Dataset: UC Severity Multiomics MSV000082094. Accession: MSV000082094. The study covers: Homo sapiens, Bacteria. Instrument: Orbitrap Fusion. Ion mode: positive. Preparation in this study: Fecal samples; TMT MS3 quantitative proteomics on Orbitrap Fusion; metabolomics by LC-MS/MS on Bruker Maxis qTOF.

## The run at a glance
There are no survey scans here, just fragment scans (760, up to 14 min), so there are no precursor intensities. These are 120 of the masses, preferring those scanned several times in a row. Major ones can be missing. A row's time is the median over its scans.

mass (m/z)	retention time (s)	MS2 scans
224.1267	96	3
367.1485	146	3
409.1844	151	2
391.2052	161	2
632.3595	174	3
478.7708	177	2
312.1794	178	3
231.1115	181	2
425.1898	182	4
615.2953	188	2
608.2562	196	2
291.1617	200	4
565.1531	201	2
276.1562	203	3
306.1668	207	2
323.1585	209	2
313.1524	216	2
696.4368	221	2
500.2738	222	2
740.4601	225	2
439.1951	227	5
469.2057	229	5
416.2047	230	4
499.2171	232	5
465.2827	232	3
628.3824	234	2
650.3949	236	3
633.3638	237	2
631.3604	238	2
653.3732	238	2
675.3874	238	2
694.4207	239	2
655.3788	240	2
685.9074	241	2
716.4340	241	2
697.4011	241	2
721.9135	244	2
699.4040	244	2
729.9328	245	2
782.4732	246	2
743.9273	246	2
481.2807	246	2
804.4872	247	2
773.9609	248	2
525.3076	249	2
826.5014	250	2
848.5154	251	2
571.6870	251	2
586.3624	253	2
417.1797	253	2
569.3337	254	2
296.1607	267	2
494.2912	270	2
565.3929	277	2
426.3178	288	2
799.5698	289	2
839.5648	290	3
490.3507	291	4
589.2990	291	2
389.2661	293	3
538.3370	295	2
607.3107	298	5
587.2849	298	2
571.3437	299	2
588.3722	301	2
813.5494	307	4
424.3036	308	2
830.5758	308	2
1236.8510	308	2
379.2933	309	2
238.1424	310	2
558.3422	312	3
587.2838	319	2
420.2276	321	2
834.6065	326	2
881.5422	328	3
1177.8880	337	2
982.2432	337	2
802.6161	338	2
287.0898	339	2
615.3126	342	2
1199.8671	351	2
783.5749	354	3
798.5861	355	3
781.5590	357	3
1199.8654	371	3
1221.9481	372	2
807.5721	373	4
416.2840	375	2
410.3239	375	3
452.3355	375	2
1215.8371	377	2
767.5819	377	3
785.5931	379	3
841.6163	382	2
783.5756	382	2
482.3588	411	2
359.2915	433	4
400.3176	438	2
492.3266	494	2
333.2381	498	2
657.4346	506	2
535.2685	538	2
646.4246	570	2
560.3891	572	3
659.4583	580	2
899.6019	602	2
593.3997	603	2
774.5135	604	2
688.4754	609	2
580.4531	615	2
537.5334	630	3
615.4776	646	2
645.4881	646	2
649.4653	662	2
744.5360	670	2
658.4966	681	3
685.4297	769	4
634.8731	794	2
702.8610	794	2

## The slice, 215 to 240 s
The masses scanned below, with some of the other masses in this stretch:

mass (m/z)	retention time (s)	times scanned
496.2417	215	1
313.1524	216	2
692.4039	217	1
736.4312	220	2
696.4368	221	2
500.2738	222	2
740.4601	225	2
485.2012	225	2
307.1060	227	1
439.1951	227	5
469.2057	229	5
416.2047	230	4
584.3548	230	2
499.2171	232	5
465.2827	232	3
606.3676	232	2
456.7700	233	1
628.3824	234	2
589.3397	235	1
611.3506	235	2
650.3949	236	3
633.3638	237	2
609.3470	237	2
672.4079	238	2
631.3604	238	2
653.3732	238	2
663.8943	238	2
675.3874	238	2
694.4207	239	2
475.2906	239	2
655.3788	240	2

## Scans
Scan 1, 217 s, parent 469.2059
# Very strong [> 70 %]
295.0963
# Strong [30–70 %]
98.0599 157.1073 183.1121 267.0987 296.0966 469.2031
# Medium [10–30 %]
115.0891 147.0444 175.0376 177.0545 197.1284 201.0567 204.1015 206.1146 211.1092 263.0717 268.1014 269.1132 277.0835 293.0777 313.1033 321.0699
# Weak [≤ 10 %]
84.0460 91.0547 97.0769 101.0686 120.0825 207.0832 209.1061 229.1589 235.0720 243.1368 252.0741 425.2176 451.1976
C24H29N4O6+; most likely C24H28N4O6 as [M+H]+. No structure assigned. Estimated probability 0.80.
Assigned peaks: 91.0547: C7H7+; 97.0769: C5H9N2+; 98.0599: C5H8NO+; 147.0444: C9H7O2+; 157.1073: C6H13N4O+; 175.0376: C10H7O3+; 177.0545: C10H9O3+; 183.1121: C9H15N2O2+; 197.1284: C10H17N2O2+; 204.1015: C12H14NO2+; 209.1061: C14H13N2+; 229.1589: C16H21O+; 243.1368: C16H19O2+; 252.0741: C14H10N3O2+; 269.1132: C12H17N2O5+; 277.0835: C18H13O3+; 295.0963: C18H15O4+; 313.1033: C18H17O5+; 425.2176: C23H29N4O4+ loss of CO2; 451.1976: C24H27N4O5+ loss of H2O; 469.2031: precursor

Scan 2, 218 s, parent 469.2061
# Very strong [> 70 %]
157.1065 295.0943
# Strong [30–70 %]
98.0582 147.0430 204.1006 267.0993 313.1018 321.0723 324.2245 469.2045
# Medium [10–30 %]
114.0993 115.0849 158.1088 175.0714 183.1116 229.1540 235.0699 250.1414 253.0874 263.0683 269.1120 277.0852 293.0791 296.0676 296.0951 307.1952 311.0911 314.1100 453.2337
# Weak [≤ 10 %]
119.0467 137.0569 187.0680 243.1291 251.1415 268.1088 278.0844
C24H29N4O6+; most likely C24H28N4O6 as [M+H]+. No structure assigned. Estimated probability 0.80.
Assigned peaks: 115.0849: C5H11N2O+; 147.0430: C9H7O2+; 157.1065: C6H13N4O+; 175.0714: C6H11N2O4+; 183.1116: C9H15N2O2+; 204.1006: C12H14NO2+; 229.1540: C11H21N2O3+; 235.0699: C11H11N2O4+; 243.1291: C6H19N4O6+; 250.1414: C14H20NO3+; 251.1415: C18H19O+; 263.0683: C17H11O3+; 267.0993: C17H15O3+; 269.1120: C12H17N2O5+; 277.0852: C18H13O3+; 293.0791: C18H13O4+; 295.0943: C18H15O4+; 311.0911: C18H15O5+; 314.1100: C16H16N3O4+; 321.0723: C19H13O5+; 469.2045: precursor

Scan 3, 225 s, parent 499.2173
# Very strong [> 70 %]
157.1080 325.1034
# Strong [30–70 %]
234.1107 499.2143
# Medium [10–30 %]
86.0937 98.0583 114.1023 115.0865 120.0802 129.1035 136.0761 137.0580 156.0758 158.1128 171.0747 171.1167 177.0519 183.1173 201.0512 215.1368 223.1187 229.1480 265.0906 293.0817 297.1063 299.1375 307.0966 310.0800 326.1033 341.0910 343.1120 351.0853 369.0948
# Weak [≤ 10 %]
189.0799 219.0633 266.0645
C25H31N4O7+; most likely C25H30N4O7 as [M+H]+. No structure assigned. This scan alone may not settle the call. Estimated probability 0.72.
Assigned peaks: 114.1023: C5H12N3+; 115.0865: C5H11N2O+; 120.0802: C8H10N+; 136.0761: C8H10NO+; 137.0580: C8H9O2+; 156.0758: C6H10N3O2+; 157.1080: C6H13N4O+; 171.0747: C7H11N2O3+; 171.1167: C13H15+; 183.1173: C14H15+; 215.1368: C10H19N2O3+; 219.0633: C12H11O4+; 223.1187: C10H15N4O2+; 234.1107: C13H16NO3+; 265.0906: C11H13N4O4+; 266.0645: C12H12NO6+; 293.0817: C18H13O4+; 297.1063: C13H17N2O6+; 299.1375: C17H19N2O3+; 307.0966: C19H15O4+; 310.0800: C16H12N3O4+; 326.1033: C18H16NO5+; 351.0853: C20H15O6+; 369.0948: C20H17O7+; 499.2143: precursor
Possible structures for C25H30N4O7 [M+H]+ (probability): COc1cc(C2Oc3c(OC)cc(C=CC(=O)O)cc3C2C(=O)NCCCCNC(=N)N)ccc1O (in silico) (10%); something else (90%)

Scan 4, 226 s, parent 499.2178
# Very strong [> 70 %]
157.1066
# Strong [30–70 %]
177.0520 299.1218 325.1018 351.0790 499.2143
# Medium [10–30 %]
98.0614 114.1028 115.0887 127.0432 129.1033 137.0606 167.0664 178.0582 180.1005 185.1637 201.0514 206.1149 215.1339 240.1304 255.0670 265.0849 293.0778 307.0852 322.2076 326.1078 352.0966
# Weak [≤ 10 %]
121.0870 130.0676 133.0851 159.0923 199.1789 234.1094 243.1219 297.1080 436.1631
C25H31N4O7+; most likely C25H30N4O7 as [M+H]+. No structure assigned. This scan alone may not settle the call. Estimated probability 0.73.
Assigned peaks: 114.1028: C5H12N3+; 157.1066: C6H13N4O+; 167.0664: C4H11N2O5+; 180.1005: C10H14NO2+; 185.1637: C10H21N2O+; 199.1789: C11H23N2O+; 265.0849: C17H13O3+; 299.1218: C13H19N2O6+; 325.1018: C14H17N2O7+; 352.0966: C23H14NO3+; 499.2143: precursor
Possible structures for C25H30N4O7 [M+H]+ (probability): COc1cc(C2Oc3c(OC)cc(C=CC(=O)O)cc3C2C(=O)NCCCCNC(=N)N)ccc1O (in silico) (10%); something else (90%)

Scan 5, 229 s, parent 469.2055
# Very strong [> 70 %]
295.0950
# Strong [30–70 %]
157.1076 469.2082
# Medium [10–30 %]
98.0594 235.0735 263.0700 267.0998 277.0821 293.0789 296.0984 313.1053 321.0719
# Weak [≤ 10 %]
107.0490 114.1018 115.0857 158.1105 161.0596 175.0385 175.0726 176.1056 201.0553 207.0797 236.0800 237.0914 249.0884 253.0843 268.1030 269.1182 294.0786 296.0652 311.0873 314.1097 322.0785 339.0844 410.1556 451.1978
C24H29N4O6+; most likely C24H28N4O6 as [M+H]+. No structure assigned. Estimated probability 0.84.
Assigned peaks: 98.0594: C5H8NO+; 107.0490: C7H7O+; 114.1018: C5H12N3+; 115.0857: C5H11N2O+; 157.1076: C6H13N4O+; 161.0596: C10H9O2+; 175.0385: C10H7O3+; 176.1056: C11H14NO+; 207.0797: C15H11O+; 235.0735: C16H11O2+; 236.0800: C14H10N3O+; 253.0843: C16H13O3+; 263.0700: C17H11O3+; 267.0998: C17H15O3+; 293.0789: C18H13O4+; 295.0950: C18H15O4+; 296.0652: C15H10N3O4+; 311.0873: C18H15O5+; 313.1053: C18H17O5+; 321.0719: C19H13O5+; 322.0785: C17H12N3O4+; 339.0844: C19H15O6+; 451.1978: C24H27N4O5+ loss of H2O; 469.2082: precursor

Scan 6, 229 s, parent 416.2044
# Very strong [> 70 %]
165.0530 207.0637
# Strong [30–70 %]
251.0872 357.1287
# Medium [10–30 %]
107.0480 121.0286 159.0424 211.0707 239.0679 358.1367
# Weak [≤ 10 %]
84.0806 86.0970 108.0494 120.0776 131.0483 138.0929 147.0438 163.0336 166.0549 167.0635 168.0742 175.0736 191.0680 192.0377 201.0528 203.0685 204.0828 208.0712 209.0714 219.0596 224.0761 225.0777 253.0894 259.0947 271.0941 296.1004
Tentative composition C23H30NO6+. Estimated probability 0.55.
Assigned peaks: 86.0970: C5H12N+; 107.0480: C7H7O+; 121.0286: C7H5O2+; 131.0483: C9H7O+; 159.0424: C10H7O2+; 165.0530: C9H9O3+; 175.0736: C11H11O2+; 191.0680: C11H11O3+; 203.0685: C12H11O3+; 207.0637: C11H11O4+; 239.0679: C15H11O3+; 259.0947: C15H15O4+; 271.0941: C16H15O4+; 357.1287: C20H21O6+ loss of C3H9N

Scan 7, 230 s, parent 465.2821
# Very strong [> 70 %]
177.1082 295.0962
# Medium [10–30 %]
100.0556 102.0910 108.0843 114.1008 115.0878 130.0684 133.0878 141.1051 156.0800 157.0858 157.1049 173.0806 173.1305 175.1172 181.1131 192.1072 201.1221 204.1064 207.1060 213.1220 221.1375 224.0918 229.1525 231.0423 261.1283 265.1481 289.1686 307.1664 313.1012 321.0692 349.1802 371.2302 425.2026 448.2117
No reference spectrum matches. No formula scored well. Fragments with one fitting formula: 156.0800 C11H10N+, 114.1008 C5H12N3+.

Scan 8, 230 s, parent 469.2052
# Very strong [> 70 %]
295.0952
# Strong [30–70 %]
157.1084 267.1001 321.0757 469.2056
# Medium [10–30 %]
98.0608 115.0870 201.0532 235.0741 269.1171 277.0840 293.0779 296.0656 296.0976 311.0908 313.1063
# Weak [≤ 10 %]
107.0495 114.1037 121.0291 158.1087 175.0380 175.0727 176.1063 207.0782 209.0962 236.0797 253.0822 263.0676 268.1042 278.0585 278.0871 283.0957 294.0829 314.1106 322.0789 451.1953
C24H29N4O6+; most likely C24H28N4O6 as [M+H]+. No structure assigned. Estimated probability 0.84.
Assigned peaks: 98.0608: C5H8NO+; 107.0495: C7H7O+; 115.0870: C5H11N2O+; 157.1084: C6H13N4O+; 175.0380: C10H7O3+; 176.1063: C11H14NO+; 201.0532: C12H9O3+; 207.0782: C15H11O+; 235.0741: C16H11O2+; 253.0822: C11H13N2O5+; 263.0676: C17H11O3+; 267.1001: C17H15O3+; 269.1171: C17H17O3+; 277.0840: C18H13O3+; 293.0779: C18H13O4+; 295.0952: C18H15O4+; 296.0656: C15H10N3O4+; 311.0908: C18H15O5+; 313.1063: C18H17O5+; 321.0757: C19H13O5+; 451.1953: C24H27N4O5+ loss of H2O; 469.2056: precursor

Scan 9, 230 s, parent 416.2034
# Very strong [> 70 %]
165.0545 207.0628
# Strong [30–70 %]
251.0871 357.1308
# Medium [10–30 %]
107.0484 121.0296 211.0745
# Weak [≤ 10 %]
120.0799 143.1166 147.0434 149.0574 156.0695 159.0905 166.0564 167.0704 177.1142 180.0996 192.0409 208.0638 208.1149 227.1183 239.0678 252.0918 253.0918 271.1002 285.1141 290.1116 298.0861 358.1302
Tentative composition C23H30NO6+. Estimated probability 0.55.
Assigned peaks: 107.0484: C7H7O+; 120.0799: C8H10N+; 147.0434: C9H7O2+; 165.0545: C9H9O3+; 167.0704: C9H11O3+; 180.0996: C10H14NO2+; 207.0628: C11H11O4+; 211.0745: C14H11O2+; 239.0678: C15H11O3+; 357.1308: C20H21O6+ loss of C3H9N

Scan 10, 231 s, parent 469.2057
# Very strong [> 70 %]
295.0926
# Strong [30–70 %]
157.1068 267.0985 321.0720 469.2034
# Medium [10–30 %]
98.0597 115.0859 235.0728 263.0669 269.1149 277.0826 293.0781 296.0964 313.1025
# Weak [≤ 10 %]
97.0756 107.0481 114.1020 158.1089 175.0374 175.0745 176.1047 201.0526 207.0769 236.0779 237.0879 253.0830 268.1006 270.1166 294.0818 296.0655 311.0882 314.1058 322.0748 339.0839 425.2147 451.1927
C24H29N4O6+; most likely C24H28N4O6 as [M+H]+. No structure assigned. Estimated probability 0.85.
Assigned peaks: 98.0597: C5H8NO+; 107.0481: C7H7O+; 114.1020: C5H12N3+; 115.0859: C5H11N2O+; 157.1068: C6H13N4O+; 201.0526: C12H9O3+; 207.0769: C10H11N2O3+; 269.1149: C17H17O3+; 293.0781: C18H13O4+; 296.0655: C15H10N3O4+; 311.0882: C18H15O5+; 321.0720: C19H13O5+; 425.2147: C23H29N4O4+ loss of CO2; 451.1927: C24H27N4O5+ loss of H2O; 469.2034: precursor

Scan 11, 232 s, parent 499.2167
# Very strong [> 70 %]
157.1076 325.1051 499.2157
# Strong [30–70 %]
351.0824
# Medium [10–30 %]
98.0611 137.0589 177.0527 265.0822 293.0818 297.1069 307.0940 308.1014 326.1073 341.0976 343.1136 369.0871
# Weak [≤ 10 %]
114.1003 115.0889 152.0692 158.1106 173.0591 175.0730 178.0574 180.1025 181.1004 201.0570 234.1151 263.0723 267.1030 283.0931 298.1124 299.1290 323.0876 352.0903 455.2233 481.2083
C25H31N4O7+; most likely C25H30N4O7 as [M+H]+. No structure assigned. Estimated probability 0.80.
Assigned peaks: 137.0589: C8H9O2+; 152.0692: C8H10NO2+; 157.1076: C6H13N4O+; 173.0591: C11H9O2+; 177.0527: C10H9O3+; 181.1004: C14H13+; 297.1069: C13H17N2O6+; 307.0940: C19H15O4+; 308.1014: C17H14N3O3+; 325.1051: C19H17O5+; 341.0976: C19H17O6+; 343.1136: C19H19O6+; 351.0824: C20H15O6+; 352.0903: C18H14N3O5+; 455.2233: C24H31N4O5+ loss of CO2; 481.2083: C25H29N4O6+ loss of H2O; 499.2157: precursor
Possible structures for C25H30N4O7 [M+H]+ (probability): COc1cc(C2Oc3c(OC)cc(C=CC(=O)O)cc3C2C(=O)NCCCCNC(=N)N)ccc1O (in silico) (13%); something else (87%)

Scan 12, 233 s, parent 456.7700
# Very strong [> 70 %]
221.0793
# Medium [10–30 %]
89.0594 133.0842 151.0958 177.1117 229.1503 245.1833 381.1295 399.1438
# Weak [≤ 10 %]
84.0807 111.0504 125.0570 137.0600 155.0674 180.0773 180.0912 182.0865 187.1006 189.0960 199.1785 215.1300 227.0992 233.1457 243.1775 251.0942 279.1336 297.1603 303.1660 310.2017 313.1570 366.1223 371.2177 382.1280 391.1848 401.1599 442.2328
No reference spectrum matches. No formula scored well. Fragments with one fitting formula: 89.0594 C4H9O2+, 84.0807 C5H10N+.

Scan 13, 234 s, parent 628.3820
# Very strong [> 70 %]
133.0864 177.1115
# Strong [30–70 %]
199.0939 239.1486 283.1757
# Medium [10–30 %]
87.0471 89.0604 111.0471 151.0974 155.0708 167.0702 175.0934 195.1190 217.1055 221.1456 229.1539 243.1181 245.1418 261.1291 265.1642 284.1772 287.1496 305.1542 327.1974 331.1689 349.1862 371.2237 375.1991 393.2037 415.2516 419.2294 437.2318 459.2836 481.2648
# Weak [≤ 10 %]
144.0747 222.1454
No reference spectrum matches. No formula scored well. Fragments with one fitting formula: 144.0747 C5H10N3O2+, 89.0604 C4H9O2+.

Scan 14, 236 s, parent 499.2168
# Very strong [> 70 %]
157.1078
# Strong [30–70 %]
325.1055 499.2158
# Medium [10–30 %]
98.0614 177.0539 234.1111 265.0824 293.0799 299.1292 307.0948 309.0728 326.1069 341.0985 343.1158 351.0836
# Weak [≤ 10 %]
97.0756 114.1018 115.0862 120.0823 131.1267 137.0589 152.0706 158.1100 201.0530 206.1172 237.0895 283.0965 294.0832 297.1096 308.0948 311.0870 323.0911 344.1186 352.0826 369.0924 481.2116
C25H31N4O7+; most likely C25H30N4O7 as [M+H]+. No structure assigned. Estimated probability 0.81.
Assigned peaks: 97.0756: C5H9N2+; 114.1018: C5H12N3+; 115.0862: C5H11N2O+; 137.0589: C8H9O2+; 152.0706: C8H10NO2+; 157.1078: C6H13N4O+; 177.0539: C10H9O3+; 201.0530: C12H9O3+; 206.1172: C12H16NO2+; 234.1111: C13H16NO3+; 283.0965: C17H15O4+; 293.0799: C18H13O4+; 297.1096: C18H17O4+; 307.0948: C19H15O4+; 309.0728: C18H13O5+; 323.0911: C19H15O5+; 325.1055: C19H17O5+; 341.0985: C19H17O6+; 343.1158: C19H19O6+; 351.0836: C20H15O6+; 369.0924: C20H17O7+; 499.2158: precursor
Possible structures for C25H30N4O7 [M+H]+ (probability): COc1cc(C2Oc3c(OC)cc(C=CC(=O)O)cc3C2C(=O)NCCCCNC(=N)N)ccc1O (in silico) (13%); something else (87%)

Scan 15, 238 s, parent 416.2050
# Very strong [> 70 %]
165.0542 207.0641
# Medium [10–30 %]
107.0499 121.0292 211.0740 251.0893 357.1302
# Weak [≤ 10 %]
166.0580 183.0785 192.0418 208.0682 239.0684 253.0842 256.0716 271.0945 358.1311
Tentative composition C23H30NO6+. Estimated probability 0.55.
Assigned peaks: 165.0542: C9H9O3+; 207.0641: C11H11O4+; 211.0740: C14H11O2+; 239.0684: C15H11O3+; 251.0893: C13H15O5+; 271.0945: C16H15O4+; 357.1302: C20H21O6+ loss of C3H9N

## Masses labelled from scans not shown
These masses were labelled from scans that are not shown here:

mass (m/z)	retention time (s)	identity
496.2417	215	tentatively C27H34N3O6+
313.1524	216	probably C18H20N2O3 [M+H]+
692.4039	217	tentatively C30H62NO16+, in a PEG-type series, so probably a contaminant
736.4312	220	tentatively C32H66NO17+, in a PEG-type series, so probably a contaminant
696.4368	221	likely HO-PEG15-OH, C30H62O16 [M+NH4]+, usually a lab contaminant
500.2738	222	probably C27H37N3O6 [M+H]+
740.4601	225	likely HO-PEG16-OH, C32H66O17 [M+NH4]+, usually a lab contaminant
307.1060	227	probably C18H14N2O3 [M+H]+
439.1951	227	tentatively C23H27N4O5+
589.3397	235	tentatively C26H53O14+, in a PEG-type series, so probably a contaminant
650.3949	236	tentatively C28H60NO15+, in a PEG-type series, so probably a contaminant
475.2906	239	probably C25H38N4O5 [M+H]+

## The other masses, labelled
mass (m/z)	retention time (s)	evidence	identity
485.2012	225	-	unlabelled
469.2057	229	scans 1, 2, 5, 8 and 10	probably C24H28N4O6 [M+H]+
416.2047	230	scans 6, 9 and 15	tentatively C23H30NO6+
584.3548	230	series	likely an ethoxylated polymer, one of a series with steps of C2H4O
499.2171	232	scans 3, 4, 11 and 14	probably C25H30N4O7 [M+H]+
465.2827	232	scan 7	unlabelled
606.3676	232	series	likely an ethoxylated polymer, one of a series with steps of C2H4O
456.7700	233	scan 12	unlabelled
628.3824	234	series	likely an ethoxylated polymer, one of a series with steps of C2H4O
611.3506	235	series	likely an ethoxylated polymer, one of a series with steps of C2H4O
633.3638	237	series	likely an ethoxylated polymer, one of a series with steps of C2H4O
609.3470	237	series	likely an ethoxylated polymer, one of a series with steps of C2H4O
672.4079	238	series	likely an ethoxylated polymer, one of a series with steps of C2H4O
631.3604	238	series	likely an ethoxylated polymer, one of a series with steps of C2H4O
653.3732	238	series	likely an ethoxylated polymer, one of a series with steps of C2H4O
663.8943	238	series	likely an ethoxylated polymer, one of a series with steps of C2H4O
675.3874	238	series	likely an ethoxylated polymer, one of a series with steps of C2H4O
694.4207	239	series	likely an ethoxylated polymer, one of a series with steps of C2H4O
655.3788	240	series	likely an ethoxylated polymer, one of a series with steps of C2H4O